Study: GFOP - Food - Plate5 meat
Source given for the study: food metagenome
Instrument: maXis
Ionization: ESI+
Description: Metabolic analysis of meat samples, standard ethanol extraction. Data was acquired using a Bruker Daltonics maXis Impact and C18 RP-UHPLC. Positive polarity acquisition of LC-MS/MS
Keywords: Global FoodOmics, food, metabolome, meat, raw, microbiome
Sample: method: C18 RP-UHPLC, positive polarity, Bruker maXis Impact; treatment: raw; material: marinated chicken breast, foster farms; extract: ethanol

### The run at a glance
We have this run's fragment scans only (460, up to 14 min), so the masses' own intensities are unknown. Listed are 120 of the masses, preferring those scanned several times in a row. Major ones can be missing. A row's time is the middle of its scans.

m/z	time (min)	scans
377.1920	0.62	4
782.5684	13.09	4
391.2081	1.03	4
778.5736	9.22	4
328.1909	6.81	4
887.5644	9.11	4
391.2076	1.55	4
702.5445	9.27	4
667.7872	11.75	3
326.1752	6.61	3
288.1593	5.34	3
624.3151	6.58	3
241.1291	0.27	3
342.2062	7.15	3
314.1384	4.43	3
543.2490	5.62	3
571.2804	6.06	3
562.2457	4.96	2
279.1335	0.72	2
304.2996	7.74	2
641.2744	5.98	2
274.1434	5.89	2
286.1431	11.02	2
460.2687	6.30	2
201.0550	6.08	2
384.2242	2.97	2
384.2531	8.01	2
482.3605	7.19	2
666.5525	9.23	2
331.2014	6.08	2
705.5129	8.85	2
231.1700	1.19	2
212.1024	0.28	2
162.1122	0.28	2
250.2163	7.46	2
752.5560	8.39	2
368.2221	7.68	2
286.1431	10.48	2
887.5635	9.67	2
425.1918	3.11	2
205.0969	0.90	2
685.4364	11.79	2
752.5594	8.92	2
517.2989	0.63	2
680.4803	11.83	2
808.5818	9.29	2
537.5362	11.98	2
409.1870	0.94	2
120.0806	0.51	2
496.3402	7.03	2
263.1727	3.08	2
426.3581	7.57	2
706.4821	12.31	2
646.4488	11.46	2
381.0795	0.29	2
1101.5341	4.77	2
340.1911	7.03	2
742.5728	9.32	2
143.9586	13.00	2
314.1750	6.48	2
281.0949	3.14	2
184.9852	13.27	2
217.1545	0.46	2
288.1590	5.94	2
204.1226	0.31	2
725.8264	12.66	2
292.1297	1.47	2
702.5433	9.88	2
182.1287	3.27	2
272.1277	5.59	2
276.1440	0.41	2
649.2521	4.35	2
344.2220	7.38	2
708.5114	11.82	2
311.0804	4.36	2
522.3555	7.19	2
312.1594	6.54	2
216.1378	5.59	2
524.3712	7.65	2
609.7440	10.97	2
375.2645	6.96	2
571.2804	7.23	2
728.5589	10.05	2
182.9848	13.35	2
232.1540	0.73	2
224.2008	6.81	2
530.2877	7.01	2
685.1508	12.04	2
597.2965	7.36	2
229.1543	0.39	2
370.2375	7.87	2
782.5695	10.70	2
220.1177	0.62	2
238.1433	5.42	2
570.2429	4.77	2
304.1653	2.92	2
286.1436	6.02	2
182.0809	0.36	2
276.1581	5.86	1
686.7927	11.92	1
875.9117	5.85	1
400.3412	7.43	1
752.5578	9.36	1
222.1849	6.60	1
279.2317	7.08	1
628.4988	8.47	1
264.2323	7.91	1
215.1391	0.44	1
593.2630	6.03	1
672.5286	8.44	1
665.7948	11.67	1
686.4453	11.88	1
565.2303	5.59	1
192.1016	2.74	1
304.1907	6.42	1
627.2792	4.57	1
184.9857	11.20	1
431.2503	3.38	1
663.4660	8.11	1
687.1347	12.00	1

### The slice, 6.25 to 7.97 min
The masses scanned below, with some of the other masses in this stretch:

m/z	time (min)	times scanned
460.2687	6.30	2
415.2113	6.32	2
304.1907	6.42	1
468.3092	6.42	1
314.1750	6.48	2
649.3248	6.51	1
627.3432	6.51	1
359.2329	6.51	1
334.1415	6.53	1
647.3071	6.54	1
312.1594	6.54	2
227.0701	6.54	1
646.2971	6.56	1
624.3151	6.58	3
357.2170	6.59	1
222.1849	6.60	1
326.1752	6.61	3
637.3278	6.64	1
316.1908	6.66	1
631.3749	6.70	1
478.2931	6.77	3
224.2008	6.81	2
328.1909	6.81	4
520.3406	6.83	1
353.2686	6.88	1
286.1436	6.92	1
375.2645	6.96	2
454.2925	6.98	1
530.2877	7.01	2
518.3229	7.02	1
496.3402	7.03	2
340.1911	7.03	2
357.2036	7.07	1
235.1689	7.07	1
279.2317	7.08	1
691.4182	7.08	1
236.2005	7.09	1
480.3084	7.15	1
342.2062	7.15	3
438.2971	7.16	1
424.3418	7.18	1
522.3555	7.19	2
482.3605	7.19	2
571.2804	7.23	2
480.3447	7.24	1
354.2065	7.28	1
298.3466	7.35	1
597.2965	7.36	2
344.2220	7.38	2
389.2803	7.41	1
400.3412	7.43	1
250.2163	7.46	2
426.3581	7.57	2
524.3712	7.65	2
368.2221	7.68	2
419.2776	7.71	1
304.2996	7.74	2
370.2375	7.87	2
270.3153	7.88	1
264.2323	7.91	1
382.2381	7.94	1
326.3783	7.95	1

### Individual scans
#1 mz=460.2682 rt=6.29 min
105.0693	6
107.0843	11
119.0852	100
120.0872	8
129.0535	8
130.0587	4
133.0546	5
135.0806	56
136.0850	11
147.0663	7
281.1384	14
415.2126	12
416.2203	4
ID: By mass alone: 147.0663 C7H7N4+, 135.0806 C9H11O+, 119.0852 C9H11+, 105.0693 C8H9+. Formula: undetermined. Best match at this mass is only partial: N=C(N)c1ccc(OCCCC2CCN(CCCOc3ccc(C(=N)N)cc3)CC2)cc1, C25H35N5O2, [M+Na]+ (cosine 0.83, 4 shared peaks).

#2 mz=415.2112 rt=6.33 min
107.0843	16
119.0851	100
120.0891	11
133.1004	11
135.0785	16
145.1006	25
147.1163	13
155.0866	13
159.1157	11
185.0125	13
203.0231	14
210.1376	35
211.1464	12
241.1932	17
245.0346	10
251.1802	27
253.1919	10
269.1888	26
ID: Ion formula C24H31O6+; adduct and structure open. Confidence 0.97.
Annotated peaks:
119.0851 C9H11+
133.1004 C10H13+
145.1006 C11H13+
147.1163 C11H15+
159.1157 C12H15+
251.1802 C19H23+
269.1888 C19H25O+
Structure candidates for C24H32O7 [M+H-H2O]+, most likely first:
COCC(Cc1ccc(OC)c(OC)c1)C(COC)Cc1cc(OC)c2c(c1)OCO2 0.16
other 0.84

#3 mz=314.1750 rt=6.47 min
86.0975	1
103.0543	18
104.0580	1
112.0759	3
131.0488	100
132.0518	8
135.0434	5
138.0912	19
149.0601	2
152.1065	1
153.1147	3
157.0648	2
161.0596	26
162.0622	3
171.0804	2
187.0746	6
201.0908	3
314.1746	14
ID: Ion formula C19H24NO3+; adduct and structure open. Confidence 1.00. Likely class: Benzodioxoles.
Annotated peaks:
103.0543 C8H7+
131.0488 C9H7O+
135.0434 C8H7O2+
138.0912 C8H12NO+
161.0596 C10H9O2+
187.0746 C12H11O2+
314.1746 precursor

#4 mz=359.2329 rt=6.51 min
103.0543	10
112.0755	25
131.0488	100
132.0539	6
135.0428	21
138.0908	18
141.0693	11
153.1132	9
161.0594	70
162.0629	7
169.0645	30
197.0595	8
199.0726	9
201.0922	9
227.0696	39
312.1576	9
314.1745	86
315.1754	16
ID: Precursor loses C2H7N to 314.1745. Candidate ion formulas, none certain: C21H31N2O3+ 0.76. The first would be C21H30N2O3 as [M+H]+. Under C21H31N2O3+: fragments: 314.1745 C19H24NO3+, 197.0595 C13H9O2+, 169.0645 C12H9O+, 161.0594 C10H9O2+, 141.0693 C11H9+, 138.0908 C8H12NO+, 131.0488 C9H7O+, 112.0755 C6H10NO+, 103.0543 C8H7+. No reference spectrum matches.

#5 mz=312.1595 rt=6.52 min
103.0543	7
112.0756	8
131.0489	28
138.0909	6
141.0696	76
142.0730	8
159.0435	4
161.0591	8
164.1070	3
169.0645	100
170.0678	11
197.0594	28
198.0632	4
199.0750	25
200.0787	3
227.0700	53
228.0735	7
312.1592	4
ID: Ion formula C19H22NO3+; adduct and structure open. Confidence 1.00.
Annotated peaks:
103.0543 C8H7+
112.0756 C6H10NO+
131.0489 C9H7O+
138.0909 C8H12NO+
141.0696 C11H9+
161.0591 C10H9O2+
169.0645 C12H9O+
197.0594 C13H9O2+
199.0750 C13H11O2+
227.0700 C14H11O3+ (loss of C5H11N)
312.1592 precursor

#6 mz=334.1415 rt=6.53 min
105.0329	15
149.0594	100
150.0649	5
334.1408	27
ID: Tentatively Piperettine, O=C(C=CC=CC=Cc1ccc2c(c1)OCO2)N1CCCCC1 (C19H21NO3, [M+Na]+). Confidence 0.65. Likely class: Benzodioxoles. This ion alone may not settle the call.
Annotated peaks:
105.0329 C7H5O+
149.0594 C9H9O2+
334.1408 precursor

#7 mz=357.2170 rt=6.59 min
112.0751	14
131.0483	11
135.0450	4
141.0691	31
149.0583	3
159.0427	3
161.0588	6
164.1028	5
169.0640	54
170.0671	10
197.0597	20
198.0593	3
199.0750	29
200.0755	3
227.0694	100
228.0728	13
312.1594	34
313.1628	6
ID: Likely formula C21H28N2O3 ([M+H]+, ion C21H29N2O3+). Confidence 0.88. Likely class: Benzodioxoles.
Annotated peaks:
112.0751 C6H10NO+
131.0483 C9H7O+
141.0691 C11H9+
161.0588 C10H9O2+
169.0640 C12H9O+
197.0597 C13H9O2+
199.0750 C13H11O2+
227.0694 C14H11O3+
312.1594 C19H22NO3+ (loss of C2H7N)

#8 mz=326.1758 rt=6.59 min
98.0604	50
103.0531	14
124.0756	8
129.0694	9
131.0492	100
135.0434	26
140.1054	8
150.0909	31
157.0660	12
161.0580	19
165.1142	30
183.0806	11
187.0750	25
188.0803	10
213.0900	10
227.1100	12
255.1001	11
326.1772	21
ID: Tentatively O=C(C=CC=CCCC=Cc1ccc2c(c1)OCO2)N1CCCC1 (C20H23NO3, [M+H]+). Confidence 0.65. Likely class: Benzodioxoles.
Annotated peaks:
98.0604 C5H8NO+
103.0531 C8H7+
124.0756 C7H10NO+
129.0694 C10H9+
131.0492 C9H7O+
135.0434 C8H7O2+
150.0909 C9H12NO+
165.1142 C10H15NO+•
183.0806 C13H11O+
187.0750 C12H11O2+
213.0900 C14H13O2+
255.1001 C16H15O3+ (loss of C4H9N)
326.1772 precursor
Structure candidates for C20H23NO3 [M+H]+, most likely first:
O=C(C=CC=CCCC=Cc1ccc2c(c1)OCO2)N1CCCC1 0.65
other 0.35

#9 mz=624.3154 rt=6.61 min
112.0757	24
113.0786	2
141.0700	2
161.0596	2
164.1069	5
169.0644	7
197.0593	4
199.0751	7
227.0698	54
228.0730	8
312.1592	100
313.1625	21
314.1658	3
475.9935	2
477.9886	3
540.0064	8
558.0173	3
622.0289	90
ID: By mass alone: 164.1069 C10H14NO+, 112.0757 C6H10NO+. Formula: undetermined. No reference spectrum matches.

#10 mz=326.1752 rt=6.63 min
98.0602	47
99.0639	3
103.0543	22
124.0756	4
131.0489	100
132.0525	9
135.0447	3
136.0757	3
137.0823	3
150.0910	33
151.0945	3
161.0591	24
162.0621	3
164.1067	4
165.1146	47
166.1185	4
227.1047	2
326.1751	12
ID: Ion formula C20H24NO3+; adduct and structure open. Confidence 1.00. Likely class: Benzodioxoles.
Annotated peaks:
98.0602 C5H8NO+
103.0543 C8H7+
124.0756 C7H10NO+
131.0489 C9H7O+
150.0910 C9H12NO+
161.0591 C10H9O2+
165.1146 C10H15NO+•
326.1751 precursor

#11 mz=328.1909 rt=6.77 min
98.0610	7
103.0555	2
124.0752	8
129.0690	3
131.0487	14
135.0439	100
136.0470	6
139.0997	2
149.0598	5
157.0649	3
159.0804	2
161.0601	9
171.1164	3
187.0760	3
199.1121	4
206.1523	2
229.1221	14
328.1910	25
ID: Level 3: related to the [M+H]+ ion of piperettine, O=C(CCCCC=Cc1ccc2c(c1)OCO2)N1CCCCC1, with +C (+12.0000 Da). 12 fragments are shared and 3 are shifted. Likely C20H25NO3, observed as [M+H]+. The link is tentative.
Annotated peaks:
124.0752 C7H10NO+
129.0690 C10H9+
131.0487 C9H7O+
135.0439 C8H7O2+
149.0598 C9H9O2+
157.0649 C11H9O+
159.0804 C11H11O+
161.0601 C10H9O2+
187.0760 C12H11O2+
328.1910 precursor

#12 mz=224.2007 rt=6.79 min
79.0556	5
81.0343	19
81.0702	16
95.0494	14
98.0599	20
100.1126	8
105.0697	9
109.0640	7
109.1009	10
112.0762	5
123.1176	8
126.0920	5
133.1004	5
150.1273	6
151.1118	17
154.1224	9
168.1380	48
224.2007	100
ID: Likely the lipid FA 10:2 amide of isobutylamine (C14H25NO, [M+H]+). Confidence 0.77.
Annotated peaks:
81.0343 C5H5O+
81.0702 C6H9+
95.0494 C6H7O+
98.0599 C5H8NO+
100.1126 C6H14N+
105.0697 C8H9+
109.0640 C7H9O+
109.1009 C8H13+
112.0762 C6H10NO+
123.1176 C9H15+
126.0920 C7H12NO+ (loss of C7H14)
150.1273 C10H16N+ (loss of C4H10O)
151.1118 C10H15O+ (loss of C4H11N)
154.1224 C9H16NO+ (loss of C5H10)
168.1380 C10H18NO+ (loss of C4H8)
224.2007 precursor

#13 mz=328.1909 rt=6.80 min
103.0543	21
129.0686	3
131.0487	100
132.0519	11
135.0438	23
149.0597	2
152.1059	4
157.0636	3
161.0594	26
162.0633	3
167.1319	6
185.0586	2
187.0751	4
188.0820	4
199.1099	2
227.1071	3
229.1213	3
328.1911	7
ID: Ion formula C20H26NO3+; adduct and structure open. Confidence 1.00. Likely class: Benzodioxoles.
Annotated peaks:
103.0543 C8H7+
131.0487 C9H7O+
135.0438 C8H7O2+
152.1059 C9H14NO+
161.0594 C10H9O2+
187.0751 C12H11O2+
328.1911 precursor

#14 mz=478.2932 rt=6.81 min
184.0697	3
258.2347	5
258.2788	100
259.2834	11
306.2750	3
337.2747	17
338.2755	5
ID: Likely the lipid LPE 18:2 (C23H44NO7P, [M+H]+). Confidence 0.72.
Annotated peaks:
258.2788 C16H36NO+
337.2747 C21H37O3+

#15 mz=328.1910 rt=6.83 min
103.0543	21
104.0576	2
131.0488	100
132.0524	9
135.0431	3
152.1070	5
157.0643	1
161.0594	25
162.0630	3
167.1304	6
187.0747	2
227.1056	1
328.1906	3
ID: Ion formula C20H26NO3+; adduct and structure open. Confidence 1.00. Likely class: Benzodioxoles.
Annotated peaks:
103.0543 C8H7+
131.0488 C9H7O+
152.1070 C9H14NO+
161.0594 C10H9O2+
328.1906 precursor

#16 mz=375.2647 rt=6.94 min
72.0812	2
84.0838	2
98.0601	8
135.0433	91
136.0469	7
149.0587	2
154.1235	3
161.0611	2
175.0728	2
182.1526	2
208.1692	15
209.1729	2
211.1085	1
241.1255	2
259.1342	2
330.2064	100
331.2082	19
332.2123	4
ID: Likely formula C22H34N2O3 ([M+H]+, ion C22H35N2O3+). Confidence 0.77. Likely class: Benzodioxoles.
Annotated peaks:
98.0601 C5H8NO+
135.0433 C8H7O2+
208.1692 C13H22NO+
330.2064 C20H28NO3+ (loss of C2H7N)

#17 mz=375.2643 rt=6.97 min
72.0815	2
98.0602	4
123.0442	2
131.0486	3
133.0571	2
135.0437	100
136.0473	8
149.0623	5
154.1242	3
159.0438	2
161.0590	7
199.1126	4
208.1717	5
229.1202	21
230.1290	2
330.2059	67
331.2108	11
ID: Likely formula C22H34N2O3 ([M+H]+, ion C22H35N2O3+). Confidence 0.77. Likely class: Benzodioxoles.
Annotated peaks:
98.0602 C5H8NO+
135.0437 C8H7O2+
161.0590 C10H9O2+
330.2059 C20H28NO3+ (loss of C2H7N)

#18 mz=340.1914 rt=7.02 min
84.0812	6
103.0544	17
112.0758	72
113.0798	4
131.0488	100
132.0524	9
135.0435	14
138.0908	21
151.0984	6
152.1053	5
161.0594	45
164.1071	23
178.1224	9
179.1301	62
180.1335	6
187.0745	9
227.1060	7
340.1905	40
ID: Ion formula C21H26NO3+; adduct and structure open. Confidence 0.99. Likely class: Benzodioxoles.
Annotated peaks:
84.0812 C5H10N+
103.0544 C8H7+
112.0758 C6H10NO+
131.0488 C9H7O+
135.0435 C8H7O2+
138.0908 C8H12NO+
161.0594 C10H9O2+
164.1071 C10H14NO+
178.1224 C11H16NO+
179.1301 C11H17NO+•
187.0745 C12H11O2+
227.1060 C15H15O2+
340.1905 precursor

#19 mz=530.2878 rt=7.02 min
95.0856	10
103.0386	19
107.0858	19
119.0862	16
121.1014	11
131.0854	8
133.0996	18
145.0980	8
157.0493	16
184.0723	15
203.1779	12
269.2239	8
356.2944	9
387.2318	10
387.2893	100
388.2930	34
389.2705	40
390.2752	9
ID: Tentative composition C26H45NO8P+. Confidence 0.87. Likely class: Glycerophospholipids.
Annotated peaks:
95.0856 C7H11+
103.0386 C4H7O3+
107.0858 C8H11+
119.0862 C9H11+
121.1014 C9H13+
131.0854 C10H11+
157.0493 C7H9O4+
184.0723 C5H15NO4P+
356.2944 C24H38NO+
387.2893 C25H39O3+

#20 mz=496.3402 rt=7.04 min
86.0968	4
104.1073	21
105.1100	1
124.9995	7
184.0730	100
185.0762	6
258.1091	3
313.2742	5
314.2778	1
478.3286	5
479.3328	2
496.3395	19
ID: LPC 16:0, C24H50NO7P, [M+H]+; lysophosphatidylcholine by its class-specific fragments.
Annotated peaks:
104.1073 C5H14NO+
124.9995 C2H6O4P+
184.0730 C5H15NO4P+
313.2742 C19H37O3+
478.3286 C24H49NO6P+ (loss of H2O)
496.3395 precursor

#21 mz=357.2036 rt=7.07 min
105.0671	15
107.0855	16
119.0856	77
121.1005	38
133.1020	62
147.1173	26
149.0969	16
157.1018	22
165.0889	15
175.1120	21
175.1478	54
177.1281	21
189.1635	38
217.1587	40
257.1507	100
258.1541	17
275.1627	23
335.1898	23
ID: Likely formula C20H30O4 ([M+Na]+, ion C20H30NaO4+). Confidence 0.89.
Annotated peaks:
107.0855 C8H11+
119.0856 C9H11+
121.1005 C9H13+
147.1173 C11H15+
149.0969 C10H13O+
157.1018 C12H13+
165.0889 C8H14NaO2+
175.1120 C12H15O+
175.1478 C13H19+
177.1281 C12H17O+
189.1635 C14H21+
217.1587 C15H21O+
257.1507 C15H22NaO2+
Structure candidates for C20H30O4 [M+Na]+, most likely first:
Crispanone, CC=C(C)C(=O)OC1C=C(C)CCC2(O)C(C(C)C)CC(=O)C12C 0.18
Lapidine, CC=C(C)C(=O)OC1CC(C)=CC(=O)C2(C)CCC(O)(C(C)C)C12 0.09
other 0.73

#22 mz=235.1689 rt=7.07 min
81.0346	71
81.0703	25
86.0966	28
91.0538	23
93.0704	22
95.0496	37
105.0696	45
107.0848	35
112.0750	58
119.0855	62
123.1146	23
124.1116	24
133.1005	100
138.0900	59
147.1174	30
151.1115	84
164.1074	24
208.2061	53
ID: By mass alone: 164.1074 C10H14NO+, 151.1115 C10H15O+, 133.1005 C10H13+, 119.0855 C9H11+, 107.0848 C8H11+, 105.0696 C8H9+, 95.0496 C6H7O+, 93.0704 C7H9+, 91.0538 C7H7+, 86.0966 C5H12N+, 81.0703 C6H9+. Formula: undetermined. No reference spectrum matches.

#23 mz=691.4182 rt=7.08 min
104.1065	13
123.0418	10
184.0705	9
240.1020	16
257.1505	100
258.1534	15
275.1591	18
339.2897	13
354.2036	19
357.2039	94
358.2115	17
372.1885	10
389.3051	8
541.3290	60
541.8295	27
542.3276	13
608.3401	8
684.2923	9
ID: Appears at about the same time as scan 21, and the two masses fit one molecule, C20H30O4, as [M+Na]+ there and [2M+Na]+ here. The ion is then C40H60NaO8+.
Annotated peaks:
123.0418 C5H8NaO2+
257.1505 C15H22NaO2+
339.2897 C21H39O3+
354.2036 C19H30O6+•
358.2115 C20H31NaO4+•
389.3051 C25H41O3+
541.3290 C34H46NaO4+

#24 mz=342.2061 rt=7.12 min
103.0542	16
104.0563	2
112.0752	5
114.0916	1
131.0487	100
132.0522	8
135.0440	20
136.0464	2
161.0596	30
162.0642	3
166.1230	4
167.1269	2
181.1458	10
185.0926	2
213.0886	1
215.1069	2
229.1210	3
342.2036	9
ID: Ion formula C21H28NO3+; adduct and structure open. Confidence 1.00. Likely class: Benzodioxoles.
Annotated peaks:
103.0542 C8H7+
112.0752 C6H10NO+
131.0487 C9H7O+
135.0440 C8H7O2+
161.0596 C10H9O2+
166.1230 C10H16NO+
342.2036 precursor

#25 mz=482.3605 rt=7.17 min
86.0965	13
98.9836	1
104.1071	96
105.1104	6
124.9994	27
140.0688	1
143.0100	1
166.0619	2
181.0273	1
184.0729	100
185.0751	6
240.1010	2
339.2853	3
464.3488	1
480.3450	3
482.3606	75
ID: Likely the lipid LPC O-16:0 (C24H52NO6P, [M+H]+). Confidence 0.75.
Annotated peaks:
86.0965 C5H12N+
104.1071 C5H14NO+
124.9994 C2H6O4P+
184.0729 C5H15NO4P+
482.3606 precursor

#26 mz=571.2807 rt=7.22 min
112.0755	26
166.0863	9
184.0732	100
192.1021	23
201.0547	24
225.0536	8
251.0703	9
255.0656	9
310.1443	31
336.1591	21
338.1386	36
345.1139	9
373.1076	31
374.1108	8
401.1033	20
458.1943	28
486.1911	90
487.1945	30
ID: By mass alone: 112.0755 C6H10NO+. Candidate ion formulas, none certain: C34H39N2O6+ 0.10. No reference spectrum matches.

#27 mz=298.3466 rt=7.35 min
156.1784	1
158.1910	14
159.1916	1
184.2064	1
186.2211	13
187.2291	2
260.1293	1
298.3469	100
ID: Ion formula C20H44N+; adduct and structure open. Confidence 0.93. Likely class: Organonitrogen compounds. A better scan would help confirm this.
Annotated peaks:
158.1910 C10H24N+
184.2064 C12H26N+
186.2211 C12H28N+
298.3469 precursor

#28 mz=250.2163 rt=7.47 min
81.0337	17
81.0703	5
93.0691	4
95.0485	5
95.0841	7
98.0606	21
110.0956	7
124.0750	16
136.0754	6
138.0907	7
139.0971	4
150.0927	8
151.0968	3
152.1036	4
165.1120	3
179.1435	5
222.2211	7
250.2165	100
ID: Tentatively the lipid FA 12:2 amide of pyrrolidine (C16H27NO, [M+H]+). Confidence 0.68.
Annotated peaks:
81.0337 C5H5O+
81.0703 C6H9+
93.0691 C7H9+
95.0485 C6H7O+
98.0606 C5H8NO+
110.0956 C7H12N+
124.0750 C7H10NO+
136.0754 C8H10NO+
138.0907 C8H12NO+
179.1435 C12H19O+ (loss of C4H9N)
222.2211 C15H28N+ (loss of CO)
250.2165 precursor

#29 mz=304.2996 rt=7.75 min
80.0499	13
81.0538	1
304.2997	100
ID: [M]+ of C21H38N: Cetylpyridinium, CCCCCCCCCCCCCCCC[n+]1ccccc1, or an isomer much like it. Confidence 0.91. Likely class: Pyridines and derivatives.
Annotated peaks:
80.0499 C5H6N+
304.2997 precursor

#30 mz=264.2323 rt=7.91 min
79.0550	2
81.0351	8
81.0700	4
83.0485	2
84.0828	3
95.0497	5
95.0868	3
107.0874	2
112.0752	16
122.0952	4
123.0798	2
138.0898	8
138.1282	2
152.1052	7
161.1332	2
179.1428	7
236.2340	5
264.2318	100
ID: Tentatively the lipid FA 12:2 amide of piperidine (C17H29NO, [M+H]+). A better scan would help confirm this. Confidence 0.59.
Annotated peaks:
79.0550 C6H7+
81.0700 C6H9+
83.0485 C5H7O+
95.0497 C6H7O+
112.0752 C6H10NO+
123.0798 C8H11O+
138.1282 C9H16N+
161.1332 C12H17+
179.1428 C12H19O+ (loss of C5H11N)
264.2318 precursor

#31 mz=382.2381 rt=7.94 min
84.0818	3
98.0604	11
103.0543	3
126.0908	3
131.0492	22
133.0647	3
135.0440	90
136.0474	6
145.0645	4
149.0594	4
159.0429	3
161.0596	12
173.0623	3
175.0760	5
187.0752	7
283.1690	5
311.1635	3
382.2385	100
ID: [M+H]+ of C24H31NO3; a weak lead is O=C(C=CC=CCCCCCCC=Cc1ccc2c(c1)OCO2)N1CCCC1 or something close to it. Confidence 0.60. Likely class: Benzodioxoles.
Annotated peaks:
98.0604 C5H8NO+
131.0492 C9H7O+
135.0440 C8H7O2+
149.0594 C9H9O2+
161.0596 C10H9O2+
175.0760 C11H11O2+
187.0752 C12H11O2+
283.1690 C19H23O2+ (loss of C5H9NO)
382.2385 precursor

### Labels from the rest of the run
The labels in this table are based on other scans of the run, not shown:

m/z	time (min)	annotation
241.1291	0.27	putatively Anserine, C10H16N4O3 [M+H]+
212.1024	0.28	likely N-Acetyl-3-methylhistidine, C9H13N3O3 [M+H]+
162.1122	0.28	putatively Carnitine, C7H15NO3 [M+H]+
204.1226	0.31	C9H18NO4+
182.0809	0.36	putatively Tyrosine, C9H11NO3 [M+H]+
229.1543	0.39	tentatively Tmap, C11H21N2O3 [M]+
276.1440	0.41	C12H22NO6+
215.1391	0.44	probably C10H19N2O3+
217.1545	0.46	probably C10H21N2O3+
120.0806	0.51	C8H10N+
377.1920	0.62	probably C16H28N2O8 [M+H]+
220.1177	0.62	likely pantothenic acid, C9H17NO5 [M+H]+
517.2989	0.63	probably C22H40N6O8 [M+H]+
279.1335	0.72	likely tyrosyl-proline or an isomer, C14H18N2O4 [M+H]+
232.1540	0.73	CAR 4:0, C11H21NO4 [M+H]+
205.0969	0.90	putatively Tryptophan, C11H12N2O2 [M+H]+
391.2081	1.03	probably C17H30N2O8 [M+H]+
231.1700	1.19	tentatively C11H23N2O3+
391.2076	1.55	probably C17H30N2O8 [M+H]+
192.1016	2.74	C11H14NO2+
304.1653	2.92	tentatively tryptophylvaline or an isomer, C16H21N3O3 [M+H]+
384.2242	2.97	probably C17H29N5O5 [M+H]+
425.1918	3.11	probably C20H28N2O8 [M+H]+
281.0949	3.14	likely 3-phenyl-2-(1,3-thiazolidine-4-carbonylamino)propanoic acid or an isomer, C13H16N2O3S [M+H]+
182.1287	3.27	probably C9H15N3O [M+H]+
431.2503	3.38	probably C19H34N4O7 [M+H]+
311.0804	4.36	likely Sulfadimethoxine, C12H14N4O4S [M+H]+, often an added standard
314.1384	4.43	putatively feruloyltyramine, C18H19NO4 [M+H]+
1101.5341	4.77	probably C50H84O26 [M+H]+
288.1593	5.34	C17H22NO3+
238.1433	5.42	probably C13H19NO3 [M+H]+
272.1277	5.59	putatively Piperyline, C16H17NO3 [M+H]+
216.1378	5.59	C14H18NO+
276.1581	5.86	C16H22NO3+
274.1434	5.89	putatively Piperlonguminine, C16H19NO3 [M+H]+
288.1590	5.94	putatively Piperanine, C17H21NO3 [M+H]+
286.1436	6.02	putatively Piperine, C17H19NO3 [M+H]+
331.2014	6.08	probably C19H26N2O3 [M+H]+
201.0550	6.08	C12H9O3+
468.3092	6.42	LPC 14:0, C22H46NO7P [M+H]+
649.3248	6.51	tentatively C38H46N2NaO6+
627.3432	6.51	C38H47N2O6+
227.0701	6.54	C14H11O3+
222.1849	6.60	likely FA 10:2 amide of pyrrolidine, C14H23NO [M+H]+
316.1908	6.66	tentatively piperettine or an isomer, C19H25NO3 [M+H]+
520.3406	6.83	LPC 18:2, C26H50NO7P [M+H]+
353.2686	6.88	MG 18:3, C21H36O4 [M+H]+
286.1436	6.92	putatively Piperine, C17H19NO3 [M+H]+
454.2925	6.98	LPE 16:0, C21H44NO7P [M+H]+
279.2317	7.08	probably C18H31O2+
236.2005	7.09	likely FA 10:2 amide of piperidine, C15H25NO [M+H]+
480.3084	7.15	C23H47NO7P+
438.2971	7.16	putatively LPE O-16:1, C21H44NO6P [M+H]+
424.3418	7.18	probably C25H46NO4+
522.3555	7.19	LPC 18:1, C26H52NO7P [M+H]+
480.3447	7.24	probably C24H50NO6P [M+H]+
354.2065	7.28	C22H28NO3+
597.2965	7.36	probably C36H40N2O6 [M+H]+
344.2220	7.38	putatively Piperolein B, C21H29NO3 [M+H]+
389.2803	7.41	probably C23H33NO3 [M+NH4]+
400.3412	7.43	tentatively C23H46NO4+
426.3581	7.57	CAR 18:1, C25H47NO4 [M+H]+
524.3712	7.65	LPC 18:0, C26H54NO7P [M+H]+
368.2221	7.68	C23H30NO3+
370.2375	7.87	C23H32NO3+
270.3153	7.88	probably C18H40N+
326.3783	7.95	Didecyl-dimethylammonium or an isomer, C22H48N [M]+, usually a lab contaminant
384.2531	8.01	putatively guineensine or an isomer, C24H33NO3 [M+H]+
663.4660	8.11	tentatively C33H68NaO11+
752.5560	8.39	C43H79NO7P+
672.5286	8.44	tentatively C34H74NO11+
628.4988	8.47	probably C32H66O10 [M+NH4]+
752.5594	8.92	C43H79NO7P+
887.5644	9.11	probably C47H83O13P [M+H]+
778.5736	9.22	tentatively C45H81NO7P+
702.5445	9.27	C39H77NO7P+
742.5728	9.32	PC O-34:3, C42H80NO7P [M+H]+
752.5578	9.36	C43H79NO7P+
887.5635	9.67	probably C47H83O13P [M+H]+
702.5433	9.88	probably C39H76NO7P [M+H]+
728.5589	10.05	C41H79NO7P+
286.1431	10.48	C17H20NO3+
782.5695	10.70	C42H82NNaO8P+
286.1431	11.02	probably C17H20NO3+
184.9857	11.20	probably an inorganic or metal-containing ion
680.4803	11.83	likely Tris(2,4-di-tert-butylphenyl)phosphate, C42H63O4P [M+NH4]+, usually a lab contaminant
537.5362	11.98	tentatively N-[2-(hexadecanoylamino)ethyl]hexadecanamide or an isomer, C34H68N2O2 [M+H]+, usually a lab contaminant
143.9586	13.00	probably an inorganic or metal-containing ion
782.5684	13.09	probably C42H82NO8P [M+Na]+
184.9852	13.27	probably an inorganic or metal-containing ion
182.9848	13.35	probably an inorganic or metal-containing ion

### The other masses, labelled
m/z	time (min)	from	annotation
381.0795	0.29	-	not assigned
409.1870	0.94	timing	probably [2M+H]+ of the molecule that gives 205.0969 (putatively Tryptophan)
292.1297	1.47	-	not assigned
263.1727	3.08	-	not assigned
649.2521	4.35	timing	probably [2M+Na]+ of the molecule that gives 314.1384 (putatively feruloyltyramine)
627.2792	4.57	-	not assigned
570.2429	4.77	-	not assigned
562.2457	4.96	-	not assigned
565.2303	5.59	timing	probably [2M+Na]+ of the molecule that gives 272.1277 (putatively Piperyline)
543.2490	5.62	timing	probably [2M+H]+ of the molecule that gives 272.1277 (putatively Piperyline)
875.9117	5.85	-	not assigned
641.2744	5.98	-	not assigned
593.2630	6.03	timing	probably [2M+Na]+ of the molecule that gives 286.1436 (putatively Piperine)
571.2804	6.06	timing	probably [2M+H]+ of the molecule that gives 286.1436 (putatively Piperine)
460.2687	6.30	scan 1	not assigned
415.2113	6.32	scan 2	C24H31O6+
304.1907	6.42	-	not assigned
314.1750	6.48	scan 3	C19H24NO3+
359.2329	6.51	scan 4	not assigned
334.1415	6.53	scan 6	tentatively Piperettine, C19H21NO3 [M+Na]+
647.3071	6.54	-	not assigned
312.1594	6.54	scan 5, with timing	probably [M+H]+ of the molecule that gives 334.1415 (tentatively Piperettine)
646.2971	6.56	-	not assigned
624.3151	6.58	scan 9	not assigned
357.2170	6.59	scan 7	probably C21H28N2O3 [M+H]+
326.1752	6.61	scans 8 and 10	tentatively O=C(C=CC=CCCC=Cc1ccc2c(c1)OCO2)N1CCCC1, C20H23NO3 [M+H]+
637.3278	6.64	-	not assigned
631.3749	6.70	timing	probably [2M+H]+ of the molecule that gives 316.1908 (tentatively piperettine or an isomer)
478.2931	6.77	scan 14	likely LPE 18:2, C23H44NO7P [M+H]+
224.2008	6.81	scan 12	likely FA 10:2 amide of isobutylamine, C14H25NO [M+H]+
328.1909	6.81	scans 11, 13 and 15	probably C20H25NO3 [M+H]+
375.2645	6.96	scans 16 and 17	probably C22H34N2O3 [M+H]+
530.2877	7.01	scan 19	tentatively C26H45NO8P+
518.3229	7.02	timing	probably [M+Na]+ of the molecule that gives 496.3402 (LPC 16:0)
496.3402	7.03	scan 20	LPC 16:0, C24H50NO7P [M+H]+
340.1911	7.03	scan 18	C21H26NO3+
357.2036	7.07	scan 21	probably C20H30O4 [M+Na]+
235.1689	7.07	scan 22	not assigned
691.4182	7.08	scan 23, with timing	probably [2M+Na]+ of the molecule that gives 357.2036 (C20H30O4)
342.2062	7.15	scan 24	C21H28NO3+
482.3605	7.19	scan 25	likely LPC O-16:0, C24H52NO6P [M+H]+
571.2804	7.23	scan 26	not assigned
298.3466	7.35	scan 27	probably C20H44N+
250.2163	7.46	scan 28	tentatively FA 12:2 amide of pyrrolidine, C16H27NO [M+H]+
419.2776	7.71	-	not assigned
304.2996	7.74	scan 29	Cetylpyridinium or an isomer, C21H38N [M]+, usually a lab contaminant
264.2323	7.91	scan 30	tentatively FA 12:2 amide of piperidine, C17H29NO [M+H]+
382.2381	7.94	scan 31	tentatively O=C(C=CC=CCCCCCCC=Cc1ccc2c(c1)OCO2)N1CCCC1 or an isomer, C24H31NO3 [M+H]+
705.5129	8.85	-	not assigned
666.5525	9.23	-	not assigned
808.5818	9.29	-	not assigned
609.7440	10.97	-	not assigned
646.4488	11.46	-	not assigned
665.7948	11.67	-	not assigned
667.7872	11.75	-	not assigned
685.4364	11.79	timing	probably [M+Na]+ of the molecule that gives 680.4803 (likely Tris(2,4-di-tert-butylphenyl)phosphate), usually a lab contaminant
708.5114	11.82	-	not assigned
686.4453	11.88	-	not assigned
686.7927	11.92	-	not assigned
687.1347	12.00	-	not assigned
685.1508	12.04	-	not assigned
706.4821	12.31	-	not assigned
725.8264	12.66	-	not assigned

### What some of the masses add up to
- At 0.90 min, 2 masses probably come from one molecule, putatively Tryptophan (C11H12N2O2): 205.0969 [M+H]+ and 409.1870 [2M+H]+.
- At 4.43 min, 2 masses probably come from one molecule, putatively feruloyltyramine (C18H19NO4): 314.1384 [M+H]+ and 649.2521 [2M+Na]+.
- At 5.59 min, 3 masses probably come from one molecule, putatively Piperyline (C16H17NO3): 272.1277 [M+H]+, 543.2490 [2M+H]+ and 565.2303 [2M+Na]+.
- At 6.02 min, 3 masses probably come from one molecule, putatively Piperine (C17H19NO3): 286.1436 [M+H]+, 571.2804 [2M+H]+ and 593.2630 [2M+Na]+.
- At 6.53 min, 2 masses probably come from one molecule, tentatively Piperettine (C19H21NO3): 334.1415 [M+Na]+ and 312.1594 [M+H]+.
- At 6.66 min, 2 masses probably come from one molecule, tentatively piperettine or an isomer (C19H25NO3): 316.1908 [M+H]+ and 631.3749 [2M+H]+.
- At 7.03 min, 2 masses probably come from one molecule, LPC 16:0 (C24H50NO7P): 496.3402 [M+H]+ and 518.3229 [M+Na]+.
- At 7.07 min, 2 masses probably come from one molecule, C20H30O4: 357.2036 [M+Na]+ and 691.4182 [2M+Na]+.
- At 11.83 min, 2 masses probably come from one molecule, likely Tris(2,4-di-tert-butylphenyl)phosphate (C42H63O4P), usually a lab contaminant: 680.4803 [M+NH4]+ and 685.4364 [M+Na]+.